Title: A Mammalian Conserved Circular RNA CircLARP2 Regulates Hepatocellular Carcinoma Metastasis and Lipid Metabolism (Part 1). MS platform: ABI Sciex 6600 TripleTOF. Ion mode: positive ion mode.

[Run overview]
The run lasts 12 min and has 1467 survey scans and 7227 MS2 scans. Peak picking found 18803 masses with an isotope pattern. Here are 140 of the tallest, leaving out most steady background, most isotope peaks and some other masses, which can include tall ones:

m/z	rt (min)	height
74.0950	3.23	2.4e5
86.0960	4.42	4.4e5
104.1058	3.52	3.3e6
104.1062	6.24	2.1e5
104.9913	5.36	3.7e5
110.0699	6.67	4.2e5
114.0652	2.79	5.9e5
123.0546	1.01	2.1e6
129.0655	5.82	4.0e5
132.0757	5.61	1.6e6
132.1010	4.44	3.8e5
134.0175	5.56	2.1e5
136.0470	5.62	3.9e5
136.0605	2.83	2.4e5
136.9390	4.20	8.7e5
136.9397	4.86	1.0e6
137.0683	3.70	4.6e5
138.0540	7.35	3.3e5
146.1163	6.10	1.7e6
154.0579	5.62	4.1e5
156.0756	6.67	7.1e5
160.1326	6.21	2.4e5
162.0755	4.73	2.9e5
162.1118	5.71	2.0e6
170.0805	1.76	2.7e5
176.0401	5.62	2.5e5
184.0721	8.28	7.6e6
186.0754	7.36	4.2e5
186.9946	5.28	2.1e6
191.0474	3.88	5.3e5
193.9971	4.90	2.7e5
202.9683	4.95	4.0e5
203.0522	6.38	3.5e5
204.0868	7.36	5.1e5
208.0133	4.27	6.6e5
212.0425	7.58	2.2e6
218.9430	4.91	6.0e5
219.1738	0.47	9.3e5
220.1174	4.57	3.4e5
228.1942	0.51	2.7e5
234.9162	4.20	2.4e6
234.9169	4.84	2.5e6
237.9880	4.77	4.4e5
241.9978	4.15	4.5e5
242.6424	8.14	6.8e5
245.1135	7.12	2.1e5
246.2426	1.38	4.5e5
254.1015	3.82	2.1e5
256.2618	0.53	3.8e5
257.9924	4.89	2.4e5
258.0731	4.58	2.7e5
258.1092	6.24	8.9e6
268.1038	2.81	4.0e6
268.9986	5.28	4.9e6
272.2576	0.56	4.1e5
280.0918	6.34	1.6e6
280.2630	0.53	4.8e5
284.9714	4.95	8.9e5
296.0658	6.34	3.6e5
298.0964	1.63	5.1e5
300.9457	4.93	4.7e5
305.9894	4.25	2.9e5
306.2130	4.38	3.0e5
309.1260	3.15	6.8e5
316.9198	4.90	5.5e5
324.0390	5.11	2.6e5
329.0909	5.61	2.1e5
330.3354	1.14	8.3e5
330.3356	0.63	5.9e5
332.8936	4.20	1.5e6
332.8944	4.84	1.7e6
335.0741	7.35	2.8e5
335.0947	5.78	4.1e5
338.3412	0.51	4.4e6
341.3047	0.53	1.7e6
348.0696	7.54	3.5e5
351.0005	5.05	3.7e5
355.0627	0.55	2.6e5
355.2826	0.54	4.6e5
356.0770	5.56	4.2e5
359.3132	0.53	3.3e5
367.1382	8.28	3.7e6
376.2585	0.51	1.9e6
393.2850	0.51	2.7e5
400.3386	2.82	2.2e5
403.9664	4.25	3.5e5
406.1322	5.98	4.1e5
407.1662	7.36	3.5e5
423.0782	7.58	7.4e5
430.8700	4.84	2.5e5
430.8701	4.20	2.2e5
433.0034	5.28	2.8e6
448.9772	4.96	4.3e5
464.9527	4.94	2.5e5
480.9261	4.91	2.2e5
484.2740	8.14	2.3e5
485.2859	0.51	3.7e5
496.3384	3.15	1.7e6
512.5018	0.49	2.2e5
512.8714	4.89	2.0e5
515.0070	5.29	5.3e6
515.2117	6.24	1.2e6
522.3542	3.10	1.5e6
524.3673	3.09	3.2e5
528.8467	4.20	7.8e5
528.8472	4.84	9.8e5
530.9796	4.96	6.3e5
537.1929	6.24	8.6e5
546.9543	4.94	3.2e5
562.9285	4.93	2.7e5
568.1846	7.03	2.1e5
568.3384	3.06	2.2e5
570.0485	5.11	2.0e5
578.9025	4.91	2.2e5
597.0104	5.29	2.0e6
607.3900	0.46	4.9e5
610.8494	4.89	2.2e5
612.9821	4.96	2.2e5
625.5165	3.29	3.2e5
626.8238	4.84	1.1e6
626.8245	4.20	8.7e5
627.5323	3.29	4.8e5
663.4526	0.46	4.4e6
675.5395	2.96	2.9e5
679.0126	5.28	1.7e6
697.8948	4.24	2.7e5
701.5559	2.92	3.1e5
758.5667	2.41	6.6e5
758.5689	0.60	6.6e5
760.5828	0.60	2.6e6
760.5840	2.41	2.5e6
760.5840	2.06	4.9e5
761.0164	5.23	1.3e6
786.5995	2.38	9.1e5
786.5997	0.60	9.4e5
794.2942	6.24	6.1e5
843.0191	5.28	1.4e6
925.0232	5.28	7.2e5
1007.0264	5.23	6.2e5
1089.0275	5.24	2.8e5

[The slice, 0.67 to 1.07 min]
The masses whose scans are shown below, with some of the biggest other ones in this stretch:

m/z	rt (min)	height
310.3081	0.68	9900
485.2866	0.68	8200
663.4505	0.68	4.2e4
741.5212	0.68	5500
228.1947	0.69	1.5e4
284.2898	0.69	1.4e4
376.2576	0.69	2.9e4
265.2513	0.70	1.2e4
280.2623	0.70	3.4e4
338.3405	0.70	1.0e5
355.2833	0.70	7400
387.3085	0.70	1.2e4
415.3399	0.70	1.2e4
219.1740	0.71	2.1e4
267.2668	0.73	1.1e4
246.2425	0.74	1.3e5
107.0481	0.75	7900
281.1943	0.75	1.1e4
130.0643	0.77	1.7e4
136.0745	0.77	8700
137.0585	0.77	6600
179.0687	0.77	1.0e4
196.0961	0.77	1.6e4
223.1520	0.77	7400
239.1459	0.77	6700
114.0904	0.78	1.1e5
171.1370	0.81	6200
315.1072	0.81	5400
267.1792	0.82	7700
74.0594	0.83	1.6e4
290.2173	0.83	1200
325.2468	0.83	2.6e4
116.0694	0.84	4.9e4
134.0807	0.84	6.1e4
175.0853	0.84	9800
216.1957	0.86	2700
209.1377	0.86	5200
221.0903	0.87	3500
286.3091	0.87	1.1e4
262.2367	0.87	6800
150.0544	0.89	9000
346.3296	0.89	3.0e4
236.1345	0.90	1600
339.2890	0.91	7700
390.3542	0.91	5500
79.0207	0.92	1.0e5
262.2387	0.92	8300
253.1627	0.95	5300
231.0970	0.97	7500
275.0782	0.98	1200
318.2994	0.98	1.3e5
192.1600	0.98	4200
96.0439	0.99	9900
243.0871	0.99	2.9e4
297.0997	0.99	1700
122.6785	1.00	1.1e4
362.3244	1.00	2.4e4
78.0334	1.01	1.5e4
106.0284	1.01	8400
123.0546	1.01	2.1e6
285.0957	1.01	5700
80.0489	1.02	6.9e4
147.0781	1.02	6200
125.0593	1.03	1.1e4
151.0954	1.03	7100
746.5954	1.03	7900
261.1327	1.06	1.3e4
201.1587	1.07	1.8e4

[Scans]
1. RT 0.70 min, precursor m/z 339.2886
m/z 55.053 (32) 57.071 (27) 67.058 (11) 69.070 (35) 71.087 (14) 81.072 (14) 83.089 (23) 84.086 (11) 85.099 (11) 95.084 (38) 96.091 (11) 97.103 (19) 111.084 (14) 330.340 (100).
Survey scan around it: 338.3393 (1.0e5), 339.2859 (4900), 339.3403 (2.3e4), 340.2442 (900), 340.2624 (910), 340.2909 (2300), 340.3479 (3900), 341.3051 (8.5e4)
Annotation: Ion formula C21H39O3+; adduct and structure open. Some main peaks are unassigned, so the spectrum may be mixed. The spectrum may be mixed.

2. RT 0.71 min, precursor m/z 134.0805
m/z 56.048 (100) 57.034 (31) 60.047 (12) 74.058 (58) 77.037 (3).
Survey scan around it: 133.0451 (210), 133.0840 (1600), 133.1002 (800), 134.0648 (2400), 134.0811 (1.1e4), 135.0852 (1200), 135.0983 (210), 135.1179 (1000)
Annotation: Ion formula C5H12NO3+; adduct and structure open. Another ion of the same compound would help confirm this.

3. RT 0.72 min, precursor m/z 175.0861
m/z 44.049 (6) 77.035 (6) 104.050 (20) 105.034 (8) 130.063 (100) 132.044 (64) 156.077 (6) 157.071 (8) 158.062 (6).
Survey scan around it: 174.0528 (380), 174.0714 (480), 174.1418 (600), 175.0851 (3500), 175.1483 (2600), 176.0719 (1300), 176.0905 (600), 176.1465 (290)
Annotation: Ion formula C10H11N2O+; adduct and structure open. A better scan would help confirm this. Some main peaks are unassigned, so the spectrum may be mixed.

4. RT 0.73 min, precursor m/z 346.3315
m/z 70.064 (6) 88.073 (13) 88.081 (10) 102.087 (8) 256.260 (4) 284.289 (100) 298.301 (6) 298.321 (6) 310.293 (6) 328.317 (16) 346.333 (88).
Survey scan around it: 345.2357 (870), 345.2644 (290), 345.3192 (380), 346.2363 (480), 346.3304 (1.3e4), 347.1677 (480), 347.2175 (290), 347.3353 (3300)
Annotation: Ion formula C20H44NO3+; adduct and structure open. A better scan would help confirm this. Some main peaks are unassigned, so the spectrum may be mixed.

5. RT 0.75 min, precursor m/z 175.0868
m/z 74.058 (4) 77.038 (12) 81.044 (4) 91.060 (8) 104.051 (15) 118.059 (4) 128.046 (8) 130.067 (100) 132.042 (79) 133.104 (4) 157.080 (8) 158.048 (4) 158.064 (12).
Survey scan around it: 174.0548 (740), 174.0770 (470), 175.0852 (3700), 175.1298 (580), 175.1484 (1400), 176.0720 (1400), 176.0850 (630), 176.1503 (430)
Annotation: Ion formula C10H11N2O+; adduct and structure open. A better scan would help confirm this. Some main peaks are unassigned, so the spectrum may be mixed.

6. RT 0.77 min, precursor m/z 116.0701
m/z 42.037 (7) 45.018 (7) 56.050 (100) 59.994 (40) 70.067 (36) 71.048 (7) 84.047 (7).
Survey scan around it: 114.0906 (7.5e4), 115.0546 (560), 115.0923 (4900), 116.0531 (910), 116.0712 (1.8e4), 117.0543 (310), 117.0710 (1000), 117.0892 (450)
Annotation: Ion C5H10NO2+, likely [M+H]+ of C5H9NO2; structure open. A better scan would help confirm this.
Structure candidates for C5H9NO2 [M+H]+, most likely first: Proline, O=C(O)C1CCCN1 25% | other 75%
Fragment ions: 71.048 C4H7O+ | 56.050 C3H6N+

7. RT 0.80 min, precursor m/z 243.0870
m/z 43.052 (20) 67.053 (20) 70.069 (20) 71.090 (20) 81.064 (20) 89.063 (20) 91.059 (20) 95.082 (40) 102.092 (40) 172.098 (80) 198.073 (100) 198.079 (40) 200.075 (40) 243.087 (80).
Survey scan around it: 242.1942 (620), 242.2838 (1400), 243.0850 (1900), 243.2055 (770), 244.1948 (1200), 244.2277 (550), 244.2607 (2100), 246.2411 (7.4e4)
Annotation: Tentative composition C12H11N4O2+. A better scan would help confirm this. Some main peaks are unassigned, so the spectrum may be mixed.

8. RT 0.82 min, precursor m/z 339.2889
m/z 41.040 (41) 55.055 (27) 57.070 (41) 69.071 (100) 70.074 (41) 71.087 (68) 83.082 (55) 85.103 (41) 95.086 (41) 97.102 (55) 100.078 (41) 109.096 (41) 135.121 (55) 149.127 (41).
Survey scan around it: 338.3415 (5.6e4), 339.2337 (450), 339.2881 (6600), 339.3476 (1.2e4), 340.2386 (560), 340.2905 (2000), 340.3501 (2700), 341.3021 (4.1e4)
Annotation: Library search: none. No confident formula. Low-mass fragments fit 97.102 C7H13+, 95.086 C7H11+, 69.071 C5H9+, 57.070 C4H9+, 55.055 C4H7+. The spectrum may be mixed.

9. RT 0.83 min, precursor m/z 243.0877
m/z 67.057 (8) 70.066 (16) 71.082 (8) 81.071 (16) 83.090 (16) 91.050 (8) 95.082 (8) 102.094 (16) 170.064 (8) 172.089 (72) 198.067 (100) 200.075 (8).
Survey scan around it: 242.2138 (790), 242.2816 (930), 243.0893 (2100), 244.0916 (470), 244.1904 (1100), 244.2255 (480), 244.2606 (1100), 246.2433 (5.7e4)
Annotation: Tentatively lumichrome, Cc1cc2nc3[nH]c(=O)[nH]c(=O)c3nc2cc1C or a related isomer (C12H10N4O2, [M+H]+).

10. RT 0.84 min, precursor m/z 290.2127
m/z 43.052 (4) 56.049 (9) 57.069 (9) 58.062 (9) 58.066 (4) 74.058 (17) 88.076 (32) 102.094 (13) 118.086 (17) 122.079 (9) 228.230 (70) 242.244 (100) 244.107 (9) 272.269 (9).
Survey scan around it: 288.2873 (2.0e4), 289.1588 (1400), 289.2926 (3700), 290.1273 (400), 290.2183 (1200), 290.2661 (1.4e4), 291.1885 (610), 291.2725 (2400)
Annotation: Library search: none. No confident formula. Low-mass fragments fit 118.086 C5H12NO2+, 88.076 C4H10NO+, 57.069 C4H9+, 56.049 C3H6N+.

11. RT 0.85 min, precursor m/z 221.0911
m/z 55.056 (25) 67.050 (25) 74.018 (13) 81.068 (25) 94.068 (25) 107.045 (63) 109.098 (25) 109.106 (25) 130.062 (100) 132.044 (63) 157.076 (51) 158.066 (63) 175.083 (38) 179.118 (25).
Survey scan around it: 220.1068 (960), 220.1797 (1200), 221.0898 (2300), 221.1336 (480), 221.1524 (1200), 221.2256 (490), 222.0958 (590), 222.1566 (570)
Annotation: Tentative composition C11H13N2O3+. The spectrum may be mixed.

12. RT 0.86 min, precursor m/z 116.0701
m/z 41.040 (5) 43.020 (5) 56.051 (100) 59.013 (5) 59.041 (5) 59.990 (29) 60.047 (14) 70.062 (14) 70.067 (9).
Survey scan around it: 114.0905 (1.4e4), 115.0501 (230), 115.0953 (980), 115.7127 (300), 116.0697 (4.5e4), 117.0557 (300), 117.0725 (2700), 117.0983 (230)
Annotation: Ion formula C5H10NO2+; adduct and structure open. Another ion of the same compound would help confirm this.

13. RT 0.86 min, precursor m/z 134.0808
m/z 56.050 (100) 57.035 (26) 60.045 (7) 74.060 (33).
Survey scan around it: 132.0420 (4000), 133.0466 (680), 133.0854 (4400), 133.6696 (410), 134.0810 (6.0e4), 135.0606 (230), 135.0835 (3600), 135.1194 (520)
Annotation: Ion formula C5H12NO3+; adduct and structure open.
Fragment ions: 74.060 C3H8NO+ | 60.045 C2H6NO+ | 57.035 C3H5O+ | 56.050 C3H6N+

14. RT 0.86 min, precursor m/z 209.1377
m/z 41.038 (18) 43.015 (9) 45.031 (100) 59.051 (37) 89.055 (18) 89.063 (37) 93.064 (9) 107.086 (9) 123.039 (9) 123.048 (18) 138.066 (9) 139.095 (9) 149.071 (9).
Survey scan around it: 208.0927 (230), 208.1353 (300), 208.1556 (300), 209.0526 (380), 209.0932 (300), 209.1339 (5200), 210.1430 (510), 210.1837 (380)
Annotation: Tentative composition C9H21O5+. Some main peaks are unassigned, so the spectrum may be mixed.

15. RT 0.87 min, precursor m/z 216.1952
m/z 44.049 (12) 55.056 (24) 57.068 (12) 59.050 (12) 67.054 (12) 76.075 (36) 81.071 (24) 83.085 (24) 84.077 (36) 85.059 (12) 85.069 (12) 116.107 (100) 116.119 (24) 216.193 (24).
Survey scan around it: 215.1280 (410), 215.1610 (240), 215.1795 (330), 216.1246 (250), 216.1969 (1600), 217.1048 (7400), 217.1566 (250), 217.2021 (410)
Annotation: Ion C12H26NO2+, likely [M+H]+ of C12H25NO2; structure open.
Structure candidates for C12H25NO2 [M+H]+, most likely first: 1-(2-methoxyethyl)-2,2,6,6-tetramethylpiperidin-4-ol, COCCN1C(C)(C)CC(O)CC1(C)C 40% | other 60%
Fragment ions: 216.193 C12H26NO2+ (precursor) | 116.107 C6H14NO+ | 83.085 C6H11+ | 81.071 C6H9+ | 76.075 C3H10NO+ | 67.054 C5H7+ | 44.049 C2H6N+

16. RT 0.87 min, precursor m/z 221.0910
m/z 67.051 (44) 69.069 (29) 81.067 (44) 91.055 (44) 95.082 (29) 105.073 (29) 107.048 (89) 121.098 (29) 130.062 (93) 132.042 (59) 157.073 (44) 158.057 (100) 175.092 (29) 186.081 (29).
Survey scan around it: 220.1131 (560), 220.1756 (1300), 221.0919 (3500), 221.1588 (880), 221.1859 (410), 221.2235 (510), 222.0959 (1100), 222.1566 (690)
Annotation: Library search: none. No confident formula. Low-mass fragments fit 91.055 C7H7+, 69.069 C5H9+. Possible markers: 91.055 (benzyl or tropylium).

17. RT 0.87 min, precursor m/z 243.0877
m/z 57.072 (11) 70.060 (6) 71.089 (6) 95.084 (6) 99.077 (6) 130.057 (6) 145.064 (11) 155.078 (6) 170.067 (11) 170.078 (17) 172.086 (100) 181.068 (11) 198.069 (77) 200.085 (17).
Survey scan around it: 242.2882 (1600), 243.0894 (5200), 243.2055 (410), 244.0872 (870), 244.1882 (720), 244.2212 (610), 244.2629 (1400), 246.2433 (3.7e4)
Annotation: Ion formula C12H11N4O2+; adduct and structure open. A better scan would help confirm this.

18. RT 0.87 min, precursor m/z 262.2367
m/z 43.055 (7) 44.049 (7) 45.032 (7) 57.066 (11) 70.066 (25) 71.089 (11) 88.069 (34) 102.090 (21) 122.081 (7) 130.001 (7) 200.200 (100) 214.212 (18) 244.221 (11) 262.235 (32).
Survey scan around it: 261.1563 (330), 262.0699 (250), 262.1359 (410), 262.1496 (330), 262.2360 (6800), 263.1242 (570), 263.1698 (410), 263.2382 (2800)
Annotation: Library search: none. No confident formula. Low-mass fragments fit 122.081 C4H12NO3+, 45.032 C2H5O+, 44.049 C2H6N+, 43.055 C3H7+.

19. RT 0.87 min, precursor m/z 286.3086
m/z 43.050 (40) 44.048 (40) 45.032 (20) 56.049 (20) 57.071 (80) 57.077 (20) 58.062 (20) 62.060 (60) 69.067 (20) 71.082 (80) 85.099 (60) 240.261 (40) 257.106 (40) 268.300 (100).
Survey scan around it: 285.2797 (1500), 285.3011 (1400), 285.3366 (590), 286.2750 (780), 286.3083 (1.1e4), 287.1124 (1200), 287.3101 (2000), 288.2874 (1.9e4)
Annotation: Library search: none. No confident formula. Low-mass fragments fit 62.060 C2H8NO+, 57.071 C4H9+, 56.049 C3H6N+, 45.032 C2H5O+.

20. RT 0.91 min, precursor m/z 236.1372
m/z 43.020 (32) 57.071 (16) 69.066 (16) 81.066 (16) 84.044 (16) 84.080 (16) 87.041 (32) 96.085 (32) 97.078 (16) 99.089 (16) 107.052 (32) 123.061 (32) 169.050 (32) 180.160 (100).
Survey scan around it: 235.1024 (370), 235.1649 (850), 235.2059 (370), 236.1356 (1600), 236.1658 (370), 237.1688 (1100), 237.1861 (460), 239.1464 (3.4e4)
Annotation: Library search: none. No confident formula. Low-mass fragments fit 84.080 C5H10N+, 84.044 C4H6NO+, 57.071 C4H9+. Possible markers: 84.080 (lysine or pipecolate immonium), 84.044 (glutamate or glutamine fragment).

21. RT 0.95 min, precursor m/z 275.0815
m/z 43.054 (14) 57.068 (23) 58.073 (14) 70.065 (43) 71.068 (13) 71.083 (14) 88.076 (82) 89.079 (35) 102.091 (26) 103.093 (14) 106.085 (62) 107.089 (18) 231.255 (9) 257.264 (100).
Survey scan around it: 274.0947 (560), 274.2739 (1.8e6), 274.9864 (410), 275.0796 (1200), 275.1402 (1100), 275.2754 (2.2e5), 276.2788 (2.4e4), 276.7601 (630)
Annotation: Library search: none. No confident formula. Low-mass fragments fit 106.085 C4H12NO2+, 88.076 C4H10NO+, 70.065 C4H8N+, 43.054 C3H7+. Possible markers: 70.065 (proline immonium). The spectrum may be mixed.

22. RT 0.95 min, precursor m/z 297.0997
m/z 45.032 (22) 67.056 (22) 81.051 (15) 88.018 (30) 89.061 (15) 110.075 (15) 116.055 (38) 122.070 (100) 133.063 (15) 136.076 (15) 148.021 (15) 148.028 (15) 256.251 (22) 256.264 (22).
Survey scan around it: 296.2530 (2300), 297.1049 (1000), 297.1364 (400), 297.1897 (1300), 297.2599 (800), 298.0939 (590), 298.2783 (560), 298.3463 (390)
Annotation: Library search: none. No confident formula. Low-mass fragments fit 45.032 C2H5O+.

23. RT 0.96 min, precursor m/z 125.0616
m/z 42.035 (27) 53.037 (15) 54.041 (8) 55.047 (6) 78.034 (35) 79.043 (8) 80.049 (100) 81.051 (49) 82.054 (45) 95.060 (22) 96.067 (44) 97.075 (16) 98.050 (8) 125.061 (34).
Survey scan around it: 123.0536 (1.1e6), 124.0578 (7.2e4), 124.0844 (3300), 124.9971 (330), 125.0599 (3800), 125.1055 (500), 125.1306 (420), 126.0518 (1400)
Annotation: Tentative composition C6H7N2O+. The selected precursor is its M+2 isotope peak. The spectrum may be mixed.

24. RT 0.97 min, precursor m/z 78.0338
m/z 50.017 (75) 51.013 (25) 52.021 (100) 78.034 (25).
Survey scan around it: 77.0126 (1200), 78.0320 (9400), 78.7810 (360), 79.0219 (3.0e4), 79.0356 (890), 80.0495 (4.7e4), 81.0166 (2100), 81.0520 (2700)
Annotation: Tentative composition C5H4N+. A better scan would help confirm this. Some main peaks are unassigned, so the spectrum may be mixed.

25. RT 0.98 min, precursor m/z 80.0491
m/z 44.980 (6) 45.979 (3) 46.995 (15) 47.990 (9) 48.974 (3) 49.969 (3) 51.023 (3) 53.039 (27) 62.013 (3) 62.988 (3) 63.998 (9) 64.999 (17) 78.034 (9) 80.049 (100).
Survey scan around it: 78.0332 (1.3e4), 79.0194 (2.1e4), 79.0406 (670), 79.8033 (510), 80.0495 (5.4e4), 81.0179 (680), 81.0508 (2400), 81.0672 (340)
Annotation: Ion formula C5H6N+; adduct and structure open. Possibly formed in the source.

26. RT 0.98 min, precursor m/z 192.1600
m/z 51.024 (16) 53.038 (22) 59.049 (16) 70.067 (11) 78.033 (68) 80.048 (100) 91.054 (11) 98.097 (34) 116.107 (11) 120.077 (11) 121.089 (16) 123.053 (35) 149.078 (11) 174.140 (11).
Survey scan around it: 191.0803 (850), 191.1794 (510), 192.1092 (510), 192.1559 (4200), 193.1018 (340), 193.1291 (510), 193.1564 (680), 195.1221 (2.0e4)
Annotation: Tentatively Triisopropanolamine, CC(O)CN(CC(C)O)CC(C)O (C9H21NO3, [M+H]+).

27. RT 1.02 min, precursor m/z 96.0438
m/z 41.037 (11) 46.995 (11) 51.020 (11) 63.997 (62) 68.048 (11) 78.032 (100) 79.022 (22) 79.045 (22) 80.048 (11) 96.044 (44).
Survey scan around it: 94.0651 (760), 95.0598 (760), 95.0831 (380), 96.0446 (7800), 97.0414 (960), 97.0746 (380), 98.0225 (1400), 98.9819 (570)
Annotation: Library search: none. No confident formula. Losses from the precursor: CO to 68.048. Low-mass fragments fit 41.037 C3H5+.

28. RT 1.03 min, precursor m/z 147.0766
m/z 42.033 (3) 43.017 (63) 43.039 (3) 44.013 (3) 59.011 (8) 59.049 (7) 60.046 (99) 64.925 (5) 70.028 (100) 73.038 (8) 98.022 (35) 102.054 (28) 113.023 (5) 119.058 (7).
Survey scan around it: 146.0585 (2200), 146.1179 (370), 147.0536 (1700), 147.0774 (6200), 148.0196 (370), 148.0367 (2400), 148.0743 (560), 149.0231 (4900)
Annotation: Ion C5H11N2O3+, likely [M+H]+ of C5H10N2O3; structure open.
Fragment ions: 102.054 C4H8NO2+ | 73.038 C2H5N2O+ | 70.028 C3H4NO+ | 59.049 C3H7O+ | 43.017 C2H3O+

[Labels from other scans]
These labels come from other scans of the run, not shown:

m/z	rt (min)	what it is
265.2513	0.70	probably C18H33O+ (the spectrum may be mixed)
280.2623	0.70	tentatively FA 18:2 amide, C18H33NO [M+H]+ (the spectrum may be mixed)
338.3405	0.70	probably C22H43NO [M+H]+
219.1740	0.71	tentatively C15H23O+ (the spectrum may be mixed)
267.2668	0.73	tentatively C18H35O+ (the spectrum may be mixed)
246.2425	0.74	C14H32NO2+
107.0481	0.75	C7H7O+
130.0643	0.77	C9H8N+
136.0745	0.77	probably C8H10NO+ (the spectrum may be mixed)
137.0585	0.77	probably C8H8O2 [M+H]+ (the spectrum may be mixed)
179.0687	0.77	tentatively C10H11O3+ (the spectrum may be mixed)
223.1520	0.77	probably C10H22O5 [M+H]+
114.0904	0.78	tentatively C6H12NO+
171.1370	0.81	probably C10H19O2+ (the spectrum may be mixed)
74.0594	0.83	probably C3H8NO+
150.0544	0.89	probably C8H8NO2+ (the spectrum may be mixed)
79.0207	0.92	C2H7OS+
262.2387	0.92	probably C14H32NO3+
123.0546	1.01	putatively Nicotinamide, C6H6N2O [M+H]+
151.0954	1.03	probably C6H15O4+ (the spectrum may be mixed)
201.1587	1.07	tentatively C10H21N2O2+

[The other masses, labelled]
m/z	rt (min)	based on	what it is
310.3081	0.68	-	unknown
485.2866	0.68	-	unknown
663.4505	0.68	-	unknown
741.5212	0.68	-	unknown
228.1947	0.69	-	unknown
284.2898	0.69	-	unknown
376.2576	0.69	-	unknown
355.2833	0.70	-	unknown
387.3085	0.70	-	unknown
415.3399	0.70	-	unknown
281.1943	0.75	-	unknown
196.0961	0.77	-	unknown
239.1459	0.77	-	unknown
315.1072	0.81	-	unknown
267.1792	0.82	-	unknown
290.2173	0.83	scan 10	unknown
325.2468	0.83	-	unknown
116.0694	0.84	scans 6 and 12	probably C5H9NO2 [M+H]+
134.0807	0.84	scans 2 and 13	probably C5H12NO3+
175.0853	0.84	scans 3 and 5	probably C10H11N2O+ (the spectrum may be mixed)
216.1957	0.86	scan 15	probably C12H25NO2 [M+H]+
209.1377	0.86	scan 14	tentatively C9H21O5+ (the spectrum may be mixed)
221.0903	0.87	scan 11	tentatively C11H13N2O3+ (the spectrum may be mixed)
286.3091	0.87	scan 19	unknown
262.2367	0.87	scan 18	unknown
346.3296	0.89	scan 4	probably C20H44NO3+ (the spectrum may be mixed)
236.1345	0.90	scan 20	unknown
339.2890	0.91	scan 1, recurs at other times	probably C21H39O3+ (the spectrum may be mixed) (perhaps background, or a peak's tail)
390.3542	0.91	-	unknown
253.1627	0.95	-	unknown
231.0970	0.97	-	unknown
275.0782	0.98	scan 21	unknown
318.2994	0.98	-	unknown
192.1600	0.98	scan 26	tentatively Triisopropanolamine, C9H21NO3 [M+H]+, usually a lab contaminant
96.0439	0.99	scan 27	unknown
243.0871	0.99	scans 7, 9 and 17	tentatively lumichrome or an isomer, C12H10N4O2 [M+H]+
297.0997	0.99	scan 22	unknown
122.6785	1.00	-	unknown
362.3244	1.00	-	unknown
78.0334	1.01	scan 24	tentatively C5H4N+ (the spectrum may be mixed)
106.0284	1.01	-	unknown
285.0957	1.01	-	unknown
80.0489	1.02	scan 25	probably C5H6N+
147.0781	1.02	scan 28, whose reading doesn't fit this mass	unknown
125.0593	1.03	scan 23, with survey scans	probably an isotope peak of 123.0546
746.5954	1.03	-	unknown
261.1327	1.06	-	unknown